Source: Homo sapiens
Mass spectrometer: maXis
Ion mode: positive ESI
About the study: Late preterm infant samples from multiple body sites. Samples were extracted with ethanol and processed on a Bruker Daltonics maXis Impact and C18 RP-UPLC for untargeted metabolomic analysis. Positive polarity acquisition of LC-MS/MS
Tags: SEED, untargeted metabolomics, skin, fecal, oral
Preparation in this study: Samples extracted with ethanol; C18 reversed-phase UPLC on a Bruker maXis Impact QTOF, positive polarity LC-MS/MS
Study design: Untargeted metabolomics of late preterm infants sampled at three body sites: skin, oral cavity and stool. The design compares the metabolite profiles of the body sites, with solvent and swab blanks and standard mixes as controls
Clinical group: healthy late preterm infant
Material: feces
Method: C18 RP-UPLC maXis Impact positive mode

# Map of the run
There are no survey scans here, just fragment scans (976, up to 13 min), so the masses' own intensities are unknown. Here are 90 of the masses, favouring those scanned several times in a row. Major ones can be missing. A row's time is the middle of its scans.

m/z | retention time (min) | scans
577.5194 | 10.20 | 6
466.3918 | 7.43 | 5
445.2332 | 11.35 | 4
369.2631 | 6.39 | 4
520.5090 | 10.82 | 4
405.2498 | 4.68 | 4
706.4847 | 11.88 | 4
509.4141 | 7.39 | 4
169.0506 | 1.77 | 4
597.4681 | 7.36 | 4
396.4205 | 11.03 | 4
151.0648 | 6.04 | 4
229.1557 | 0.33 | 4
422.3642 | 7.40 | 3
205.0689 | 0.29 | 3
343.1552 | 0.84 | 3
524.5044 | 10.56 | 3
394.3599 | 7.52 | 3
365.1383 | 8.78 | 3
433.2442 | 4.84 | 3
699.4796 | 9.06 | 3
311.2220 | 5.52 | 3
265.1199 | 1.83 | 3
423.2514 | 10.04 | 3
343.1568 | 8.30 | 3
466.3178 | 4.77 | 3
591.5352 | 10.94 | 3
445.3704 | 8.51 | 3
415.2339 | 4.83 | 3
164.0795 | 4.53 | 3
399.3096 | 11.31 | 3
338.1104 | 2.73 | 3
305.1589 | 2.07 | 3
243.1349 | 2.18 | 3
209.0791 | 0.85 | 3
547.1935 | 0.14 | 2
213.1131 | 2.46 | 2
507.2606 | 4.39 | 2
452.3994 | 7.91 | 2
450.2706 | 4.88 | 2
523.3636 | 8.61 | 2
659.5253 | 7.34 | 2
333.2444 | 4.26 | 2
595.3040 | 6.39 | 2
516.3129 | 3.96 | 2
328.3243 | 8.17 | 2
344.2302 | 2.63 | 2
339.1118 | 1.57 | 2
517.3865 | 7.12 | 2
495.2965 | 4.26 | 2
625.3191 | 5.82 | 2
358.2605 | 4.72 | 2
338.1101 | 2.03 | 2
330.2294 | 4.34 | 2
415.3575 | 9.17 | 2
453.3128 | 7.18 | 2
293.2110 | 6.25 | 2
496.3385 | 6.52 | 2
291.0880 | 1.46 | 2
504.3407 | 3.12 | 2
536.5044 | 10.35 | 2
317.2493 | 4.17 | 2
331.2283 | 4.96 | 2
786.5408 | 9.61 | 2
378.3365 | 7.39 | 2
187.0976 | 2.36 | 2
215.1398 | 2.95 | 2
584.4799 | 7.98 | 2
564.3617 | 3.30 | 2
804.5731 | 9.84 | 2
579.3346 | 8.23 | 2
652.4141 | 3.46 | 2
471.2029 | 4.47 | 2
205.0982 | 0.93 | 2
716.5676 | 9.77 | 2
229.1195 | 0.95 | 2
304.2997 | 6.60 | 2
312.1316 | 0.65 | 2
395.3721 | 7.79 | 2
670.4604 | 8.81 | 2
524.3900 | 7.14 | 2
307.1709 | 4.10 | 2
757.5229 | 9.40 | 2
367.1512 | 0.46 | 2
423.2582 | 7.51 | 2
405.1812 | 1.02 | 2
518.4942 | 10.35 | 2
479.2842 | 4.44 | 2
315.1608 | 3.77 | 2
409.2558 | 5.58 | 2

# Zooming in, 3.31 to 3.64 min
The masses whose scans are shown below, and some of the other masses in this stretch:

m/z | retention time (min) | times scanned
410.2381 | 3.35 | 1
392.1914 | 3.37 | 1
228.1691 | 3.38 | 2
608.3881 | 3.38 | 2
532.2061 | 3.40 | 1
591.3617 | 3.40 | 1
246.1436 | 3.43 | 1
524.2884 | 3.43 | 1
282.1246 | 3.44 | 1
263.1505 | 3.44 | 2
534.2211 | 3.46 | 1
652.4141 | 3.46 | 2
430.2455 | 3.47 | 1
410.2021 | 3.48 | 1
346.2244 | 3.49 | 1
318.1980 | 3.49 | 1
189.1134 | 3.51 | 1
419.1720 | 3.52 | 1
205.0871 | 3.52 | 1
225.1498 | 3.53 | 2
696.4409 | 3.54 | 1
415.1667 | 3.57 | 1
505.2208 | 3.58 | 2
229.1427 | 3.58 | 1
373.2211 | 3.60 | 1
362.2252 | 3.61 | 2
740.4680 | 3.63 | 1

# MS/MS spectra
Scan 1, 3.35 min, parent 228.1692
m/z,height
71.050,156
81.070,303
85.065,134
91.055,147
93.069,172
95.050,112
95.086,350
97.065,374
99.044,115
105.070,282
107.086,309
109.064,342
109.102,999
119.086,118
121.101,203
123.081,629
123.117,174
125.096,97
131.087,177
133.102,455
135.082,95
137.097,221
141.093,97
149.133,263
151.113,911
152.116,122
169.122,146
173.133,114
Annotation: Likely formula C13H22O3 ([M+H]+, ion C13H23O3+). The selected precursor is its M+1 isotope peak. Estimated probability 0.74.

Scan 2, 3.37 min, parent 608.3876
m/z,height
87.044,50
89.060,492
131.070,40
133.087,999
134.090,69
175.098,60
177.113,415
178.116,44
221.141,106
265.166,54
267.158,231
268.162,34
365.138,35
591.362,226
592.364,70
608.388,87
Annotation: [M+NH4]+ of C26H54O14, probably HO-PEG13-OH, OCCOCCOCCOCCOCCOCCOCCOCCOCCOCCOCCOCCOCCO. Estimated probability 0.71.
Candidates for C26H54O14 [M+NH4]+, with the chance of each:
- 0.71 HO-PEG13-OH, OCCOCCOCCOCCOCCOCCOCCOCCOCCOCCOCCOCCOCCO
- 0.29 none of these
Annotated peaks:
- 87.044 C4H7O2+
- 89.060 C4H9O2+
- 133.087 C6H13O3+
- 175.098 C8H15O4+
- 177.113 C8H17O4+
- 221.141 C10H21O5+
- 265.166 C12H25O6+
- 267.158 C15H23O4+
- 591.362 C26H55O14+ (NH3 lost)
- 608.388 C26H58NO14+ (precursor)

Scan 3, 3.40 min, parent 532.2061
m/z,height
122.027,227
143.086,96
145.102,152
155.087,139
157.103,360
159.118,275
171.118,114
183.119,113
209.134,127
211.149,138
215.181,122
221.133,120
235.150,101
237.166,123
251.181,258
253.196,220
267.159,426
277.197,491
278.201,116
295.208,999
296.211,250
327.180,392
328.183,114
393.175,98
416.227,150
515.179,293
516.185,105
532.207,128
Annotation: Ion formula probably C24H38NO8S2+. Estimated probability 0.69. Likely class: Steroids and steroid derivatives.
Annotated peaks:
- 122.027 C3H8NO2S+
- 143.086 C11H11+
- 145.102 C11H13+
- 155.087 C12H11+
- 157.103 C12H13+
- 159.118 C12H15+
- 171.118 C13H15+
- 183.119 C14H15+
- 209.134 C16H17+
- 211.149 C16H19+
- 215.181 C16H23+
- 221.133 C17H17+
- 235.150 C18H19+
- 253.196 C19H25+
- 267.159 C15H23O4+
- 515.179 C24H35O8S2+ (NH3 lost)
- 532.207 C24H38NO8S2+ (precursor)

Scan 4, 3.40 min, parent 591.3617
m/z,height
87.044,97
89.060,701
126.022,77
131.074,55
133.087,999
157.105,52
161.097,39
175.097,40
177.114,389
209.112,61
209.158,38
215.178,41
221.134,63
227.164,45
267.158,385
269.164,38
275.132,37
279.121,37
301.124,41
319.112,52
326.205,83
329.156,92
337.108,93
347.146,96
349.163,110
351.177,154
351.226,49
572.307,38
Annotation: Comes out with scan 2, and together they fit one molecule, C26H54O14, as [M+NH4]+ there and [M+H]+ here. [M+H]+ of C26H54O14, probably HO-PEG13-OH, OCCOCCOCCOCCOCCOCCOCCOCCOCCOCCOCCOCCOCCO. Estimated probability 0.73. Likely class: Organooxygen compounds.
Candidates for C26H54O14 [M+H]+, with the chance of each:
- 0.73 HO-PEG13-OH, OCCOCCOCCOCCOCCOCCOCCOCCOCCOCCOCCOCCOCCO
- 0.27 none of these
Annotated peaks:
- 87.044 C4H7O2+
- 89.060 C4H9O2+
- 133.087 C6H13O3+
- 175.097 C8H15O4+
- 177.114 C8H17O4+
- 215.178 C16H23+
- 221.134 C17H17+
- 227.164 C13H23O3+
- 267.158 C15H23O4+

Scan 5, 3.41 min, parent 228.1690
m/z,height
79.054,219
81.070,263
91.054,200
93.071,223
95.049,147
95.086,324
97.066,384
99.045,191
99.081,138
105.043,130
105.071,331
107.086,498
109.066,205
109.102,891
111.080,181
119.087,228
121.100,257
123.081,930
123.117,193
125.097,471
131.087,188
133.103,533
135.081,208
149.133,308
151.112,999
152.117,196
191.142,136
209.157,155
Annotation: Likely formula C13H22O3 ([M+H]+, ion C13H23O3+). The selected precursor is its M+1 isotope peak. Estimated probability 0.74.

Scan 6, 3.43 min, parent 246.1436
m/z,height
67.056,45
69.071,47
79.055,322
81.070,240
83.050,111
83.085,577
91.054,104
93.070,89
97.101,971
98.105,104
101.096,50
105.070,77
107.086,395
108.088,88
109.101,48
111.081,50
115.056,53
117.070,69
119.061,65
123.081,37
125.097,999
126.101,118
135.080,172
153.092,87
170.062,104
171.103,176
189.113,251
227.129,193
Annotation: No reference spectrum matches. Ranked ion formulas (unconfirmed): C10H20N3O4+, score 0.52. Top candidate: [M+H]+ of C10H19N3O4. Under C10H20N3O4+: fragments: 189.113 C9H17O4+, 171.103 C9H15O3+, 153.092 C9H13O2+, 135.080 C9H11O+, 125.097 C8H13O+, 119.061 C7H7N2+, 117.070 C9H9+, 115.056 C9H7+, 111.081 C7H11O+, 109.101 C8H13+, 107.086 C8H11+, 105.070 C8H9+, 101.096 C6H13O+, 97.101 C7H13+, 93.070 C7H9+, 91.054 C7H7+, 83.085 C6H11+, 83.050 C5H7O+, 81.070 C6H9+, 79.055 C6H7+, 69.071 C5H9+, 67.056 C5H7+.

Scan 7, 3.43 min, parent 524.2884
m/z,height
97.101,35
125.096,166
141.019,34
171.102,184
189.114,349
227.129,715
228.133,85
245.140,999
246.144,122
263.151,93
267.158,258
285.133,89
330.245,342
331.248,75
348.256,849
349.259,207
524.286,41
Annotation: Ion formula probably C27H42NO9+. A better scan would help confirm this. Estimated probability 0.74.
Annotated peaks:
- 125.096 C8H13O+
- 171.102 C9H15O3+
- 189.114 C9H17O4+
- 227.129 C12H19O4+
- 245.140 C12H21O5+
- 263.151 C12H23O6+
- 267.158 C15H23O4+
- 285.133 C14H21O6+
- 330.245 C21H32NO2+ (C6H10O7 lost)
- 348.256 C21H34NO3+ (C6H8O6 lost)
- 524.286 C27H42NO9+ (precursor)

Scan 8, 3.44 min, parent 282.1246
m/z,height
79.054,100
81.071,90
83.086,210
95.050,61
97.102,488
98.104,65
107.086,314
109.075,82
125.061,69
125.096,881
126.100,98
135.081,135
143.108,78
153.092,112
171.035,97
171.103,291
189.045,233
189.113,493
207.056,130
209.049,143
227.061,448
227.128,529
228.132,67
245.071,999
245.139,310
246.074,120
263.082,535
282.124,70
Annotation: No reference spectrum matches. Formula: undetermined. Fragments with one fitting formula: 125.061 C7H9O2+, 107.086 C8H11+, 97.102 C7H13+, 83.086 C6H11+, 81.071 C6H9+.

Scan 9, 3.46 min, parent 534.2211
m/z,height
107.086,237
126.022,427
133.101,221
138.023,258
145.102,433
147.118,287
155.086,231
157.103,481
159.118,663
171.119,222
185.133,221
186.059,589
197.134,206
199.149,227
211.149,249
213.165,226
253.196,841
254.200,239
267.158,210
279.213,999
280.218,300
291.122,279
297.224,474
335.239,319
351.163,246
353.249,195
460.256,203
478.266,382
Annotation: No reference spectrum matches. Formula: undetermined. Fragments with one fitting formula: 159.118 C12H15+, 155.086 C12H11+, 147.118 C11H15+, 145.102 C11H13+.

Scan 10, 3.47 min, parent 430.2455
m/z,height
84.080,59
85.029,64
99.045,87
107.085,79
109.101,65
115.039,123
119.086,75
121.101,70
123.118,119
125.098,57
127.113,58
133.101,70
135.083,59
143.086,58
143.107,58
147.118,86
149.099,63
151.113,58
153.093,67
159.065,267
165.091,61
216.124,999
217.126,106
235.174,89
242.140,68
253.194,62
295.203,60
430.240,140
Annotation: Ion formula probably C21H36NO8+. A better scan would help confirm this. Estimated probability 0.72.
Candidates for C21H35NO8 [M+H]+, with the chance of each:
- 0.22 COC(=O)CCC(=O)OCCN1C(C)(C)CC(OC(=O)CCC(=O)OC)CC1(C)C
- 0.04 CC1(C)CC(OC(=O)CCCC(=O)O)CC(C)(C)N1CCOC(=O)CCCC(=O)O (in silico)
- 0.74 none of these
Annotated peaks:
- 84.080 C5H10N+
- 85.029 C4H5O2+
- 99.045 C5H7O2+
- 107.085 C8H11+
- 109.101 C8H13+
- 115.039 C5H7O3+
- 119.086 C9H11+
- 121.101 C9H13+
- 123.118 C9H15+
- 127.113 C8H15O+
- 133.101 C10H13+
- 143.086 C11H11+
- 143.107 C8H15O2+
- 147.118 C11H15+
- 151.113 C10H15O+
- 159.065 C7H11O4+
- 165.091 C10H13O2+
- 216.124 C10H18NO4+
- 242.140 C12H20NO4+ (C9H16O4 lost)
- 253.194 C19H25+
- 430.240 C21H36NO8+ (precursor)

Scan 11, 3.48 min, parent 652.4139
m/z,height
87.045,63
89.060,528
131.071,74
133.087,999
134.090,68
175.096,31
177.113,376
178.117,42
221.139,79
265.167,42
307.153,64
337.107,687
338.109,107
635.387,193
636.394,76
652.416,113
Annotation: Tentatively HO-PEG14-OH, OCCOCCOCCOCCOCCOCCOCCOCCOCCOCCOCCOCCOCCOCCO (C28H58O15, [M+NH4]+). Estimated probability 0.60. Likely class: Organooxygen compounds.
Candidates for C28H58O15 [M+NH4]+, with the chance of each:
- 0.60 HO-PEG14-OH, OCCOCCOCCOCCOCCOCCOCCOCCOCCOCCOCCOCCOCCOCCO
- 0.40 none of these
Annotated peaks:
- 87.045 C4H7O2+
- 89.060 C4H9O2+
- 131.071 C6H11O3+
- 133.087 C6H13O3+
- 177.113 C8H17O4+
- 221.139 C10H21O5+
- 265.167 C12H25O6+
- 307.153 C17H23O5+
- 635.387 C28H59O15+ (NH3 lost)
- 652.416 C28H62NO15+ (precursor)

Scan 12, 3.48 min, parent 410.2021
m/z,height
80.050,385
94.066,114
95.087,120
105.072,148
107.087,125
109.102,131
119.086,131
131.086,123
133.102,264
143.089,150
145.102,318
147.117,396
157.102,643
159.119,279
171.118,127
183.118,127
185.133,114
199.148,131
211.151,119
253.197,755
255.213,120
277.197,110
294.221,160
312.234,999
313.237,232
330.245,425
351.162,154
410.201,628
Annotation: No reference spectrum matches. Ranked ion formulas (unconfirmed): C21H32NO5S+, score 0.48. Losses from the precursor: SO3 to 330.245. Fragments with one fitting formula: 171.118 C13H15+, 157.102 C12H13+, 147.117 C11H15+, 145.102 C11H13+, 133.102 C10H13+, 131.086 C10H11+, 109.102 C8H13+, 107.087 C8H11+, 95.087 C7H11+, 94.066 C6H8N+.

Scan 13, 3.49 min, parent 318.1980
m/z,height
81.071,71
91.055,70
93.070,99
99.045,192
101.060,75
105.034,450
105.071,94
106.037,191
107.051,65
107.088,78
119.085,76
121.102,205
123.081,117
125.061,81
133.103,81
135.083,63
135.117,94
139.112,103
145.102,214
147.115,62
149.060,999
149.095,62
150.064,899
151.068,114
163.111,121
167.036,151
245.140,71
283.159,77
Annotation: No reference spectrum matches. Formula: undetermined. Fragments with one fitting formula: 145.102 C11H13+, 135.117 C10H15+, 125.061 C7H9O2+, 121.102 C9H13+, 91.055 C7H7+, 81.071 C6H9+.

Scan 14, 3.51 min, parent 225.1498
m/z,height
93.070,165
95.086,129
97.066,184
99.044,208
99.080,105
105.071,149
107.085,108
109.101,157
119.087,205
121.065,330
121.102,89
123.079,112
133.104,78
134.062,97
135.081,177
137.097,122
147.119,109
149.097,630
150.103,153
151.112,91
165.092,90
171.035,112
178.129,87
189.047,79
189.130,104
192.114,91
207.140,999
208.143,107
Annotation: Likely formula C13H20O3 ([M+H]+, ion C13H21O3+). Estimated probability 0.96.
Annotated peaks:
- 93.070 C7H9+ (C6H12O3 lost)
- 95.086 C7H11+ (C6H10O3 lost)
- 97.066 C6H9O+ (C7H12O2 lost)
- 99.044 C5H7O2+ (C8H14O lost)
- 99.080 C6H11O+ (C7H10O2 lost)
- 105.071 C8H9+ (C5H12O3 lost)
- 107.085 C8H11+ (C5H10O3 lost)
- 109.101 C8H13+ (C5H8O3 lost)
- 119.087 C9H11+ (C4H10O3 lost)
- 121.065 C8H9O+ (C5H12O2 lost)
- 121.102 C9H13+ (C4H8O3 lost)
- 123.079 C8H11O+ (C5H10O2 lost)
- 135.081 C9H11O+ (C4H10O2 lost)
- 137.097 C9H13O+ (C4H8O2 lost)
- 147.119 C11H15+ (C2H6O3 lost)
- 149.097 C10H13O+ (C3H8O2 lost)
- 151.112 C10H15O+ (C3H6O2 lost)
- 165.092 C10H13O2+ (C3H8O lost)
- 207.140 C13H19O2+ (H2O lost)

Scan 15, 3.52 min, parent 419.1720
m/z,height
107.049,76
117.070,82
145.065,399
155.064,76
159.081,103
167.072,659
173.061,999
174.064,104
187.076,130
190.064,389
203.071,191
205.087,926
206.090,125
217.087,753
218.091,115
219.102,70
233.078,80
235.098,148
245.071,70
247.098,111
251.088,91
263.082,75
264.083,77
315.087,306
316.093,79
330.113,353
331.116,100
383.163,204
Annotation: Formula C22H26O8, ion [M+H]+. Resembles syringaresinol (O(C)c1cc(C2OCC3C(c4cc(OC)c(O)c(OC)c4)OCC23)cc(OC)c1O) but not peak for peak; possibly an isomer. Compound class: Lignans, neolignans and related compounds > Furanoid lignans.
Annotated peaks:
- 117.070 C9H9+
- 145.065 C10H9O+
- 159.081 C11H11O+
- 167.072 C9H11O3+
- 173.061 C11H9O2+
- 187.076 C12H11O2+
- 203.071 C12H11O3+
- 205.087 C12H13O3+
- 217.087 C13H13O3+
- 235.098 C13H15O4+ (C9H12O4 lost)
- 315.087 C17H15O6+ (C5H12O2 lost)

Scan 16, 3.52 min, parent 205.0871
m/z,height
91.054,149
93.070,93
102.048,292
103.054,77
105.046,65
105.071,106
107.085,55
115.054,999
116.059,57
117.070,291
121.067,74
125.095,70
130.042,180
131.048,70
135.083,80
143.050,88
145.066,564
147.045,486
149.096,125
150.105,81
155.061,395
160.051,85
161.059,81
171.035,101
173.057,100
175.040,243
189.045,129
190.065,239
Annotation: Ion formula C12H13O3+; adduct and structure open. Estimated probability 1.00.
Annotated peaks:
- 91.054 C7H7+ (C5H6O3 lost)
- 93.070 C7H9+ (C5H4O3 lost)
- 105.071 C8H9+ (C4H4O3 lost)
- 107.085 C8H11+ (C4H2O3 lost)
- 115.054 C9H7+ (C3H6O3 lost)
- 117.070 C9H9+ (C3H4O3 lost)
- 131.048 C9H7O+ (C3H6O2 lost)
- 143.050 C10H7O+ (C2H6O2 lost)
- 145.066 C10H9O+ (C2H4O2 lost)
- 147.045 C9H7O2+ (C3H6O lost)
- 149.096 C10H13O+ (C2O2 lost)
- 161.059 C10H9O2+ (C2H4O lost)
- 175.040 C10H7O3+ (C2H6 lost)

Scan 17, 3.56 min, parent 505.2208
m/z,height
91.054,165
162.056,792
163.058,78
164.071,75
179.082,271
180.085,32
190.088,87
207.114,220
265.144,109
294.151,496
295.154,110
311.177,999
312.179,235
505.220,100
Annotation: [M+H]+ of C25H32N2O9; a weak lead is CC(CCc1ccccc1)NCC(OC1OC(C(=O)O)C(O)C(O)C1O)c1ccc(O)c(C(N)=O)c1 or something close to it. Estimated probability 0.54.
Annotated peaks:
- 91.054 C7H7+
- 162.056 C9H8NO2+
- 164.071 C9H10NO2+
- 179.082 C9H11N2O2+
- 190.088 C11H12NO2+
- 207.114 C11H15N2O2+
- 265.144 C15H21O4+
- 294.151 C19H20NO2+
- 505.220 C25H33N2O9+ (precursor)

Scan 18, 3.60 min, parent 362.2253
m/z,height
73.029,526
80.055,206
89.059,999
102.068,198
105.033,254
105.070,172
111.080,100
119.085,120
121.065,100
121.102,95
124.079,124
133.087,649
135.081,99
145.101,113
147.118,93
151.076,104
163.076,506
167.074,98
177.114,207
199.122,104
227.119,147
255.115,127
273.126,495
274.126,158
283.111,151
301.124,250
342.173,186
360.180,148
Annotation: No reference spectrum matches. Formula: undetermined. Fragments with one fitting formula: 147.118 C11H15+, 121.102 C9H13+, 105.070 C8H9+, 89.059 C4H9O2+, 73.029 C3H5O2+. Often a marker: 89.059 (polyethylene glycol unit); isomers are possible.

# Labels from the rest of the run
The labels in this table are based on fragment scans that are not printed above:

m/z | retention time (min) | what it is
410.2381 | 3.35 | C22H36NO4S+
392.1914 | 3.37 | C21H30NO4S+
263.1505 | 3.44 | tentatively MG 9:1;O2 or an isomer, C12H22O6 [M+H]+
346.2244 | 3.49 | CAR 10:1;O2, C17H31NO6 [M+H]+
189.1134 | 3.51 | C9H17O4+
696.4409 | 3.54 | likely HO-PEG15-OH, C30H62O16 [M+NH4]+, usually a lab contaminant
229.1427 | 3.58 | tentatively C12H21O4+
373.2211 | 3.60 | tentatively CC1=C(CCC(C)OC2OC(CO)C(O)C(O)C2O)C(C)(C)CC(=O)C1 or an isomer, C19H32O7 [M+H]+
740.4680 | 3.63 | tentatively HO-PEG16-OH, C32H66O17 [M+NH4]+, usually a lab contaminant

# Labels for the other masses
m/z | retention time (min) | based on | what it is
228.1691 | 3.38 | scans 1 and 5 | perhaps an isotope peak of C13H23O3+
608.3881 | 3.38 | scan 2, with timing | probably [M+NH4]+ of the molecule that gives 591.3617 (likely HO-PEG13-OH), usually a lab contaminant
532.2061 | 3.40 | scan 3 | tentatively C24H38NO8S2+
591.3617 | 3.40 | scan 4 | likely HO-PEG13-OH, C26H54O14 [M+H]+, usually a lab contaminant
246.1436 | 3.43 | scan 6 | unknown
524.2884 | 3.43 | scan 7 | tentatively C27H42NO9+
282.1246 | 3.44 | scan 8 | unknown
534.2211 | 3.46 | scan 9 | unknown
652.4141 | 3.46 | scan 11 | tentatively HO-PEG14-OH, C28H58O15 [M+NH4]+, usually a lab contaminant
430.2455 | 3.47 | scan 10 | tentatively C21H36NO8+
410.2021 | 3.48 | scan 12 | unknown
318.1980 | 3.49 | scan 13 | unknown
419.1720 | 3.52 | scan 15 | tentatively syringaresinol or an isomer, C22H26O8 [M+H]+
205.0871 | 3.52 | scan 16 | C12H13O3+
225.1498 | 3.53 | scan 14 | probably C13H20O3 [M+H]+
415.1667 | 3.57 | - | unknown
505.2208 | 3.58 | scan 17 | tentatively CC(CCc1ccccc1)NCC(OC1OC(C(=O)O)C(O)C(O)C1O)c1ccc(O)c(C(N)=O)c1 or an isomer, C25H32N2O9 [M+H]+
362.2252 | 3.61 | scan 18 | unknown

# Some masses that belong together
- At 3.40 min, 2 masses probably come from one molecule, likely HO-PEG13-OH (C26H54O14), usually a lab contaminant: 591.3617 [M+H]+ and 608.3881 [M+NH4]+.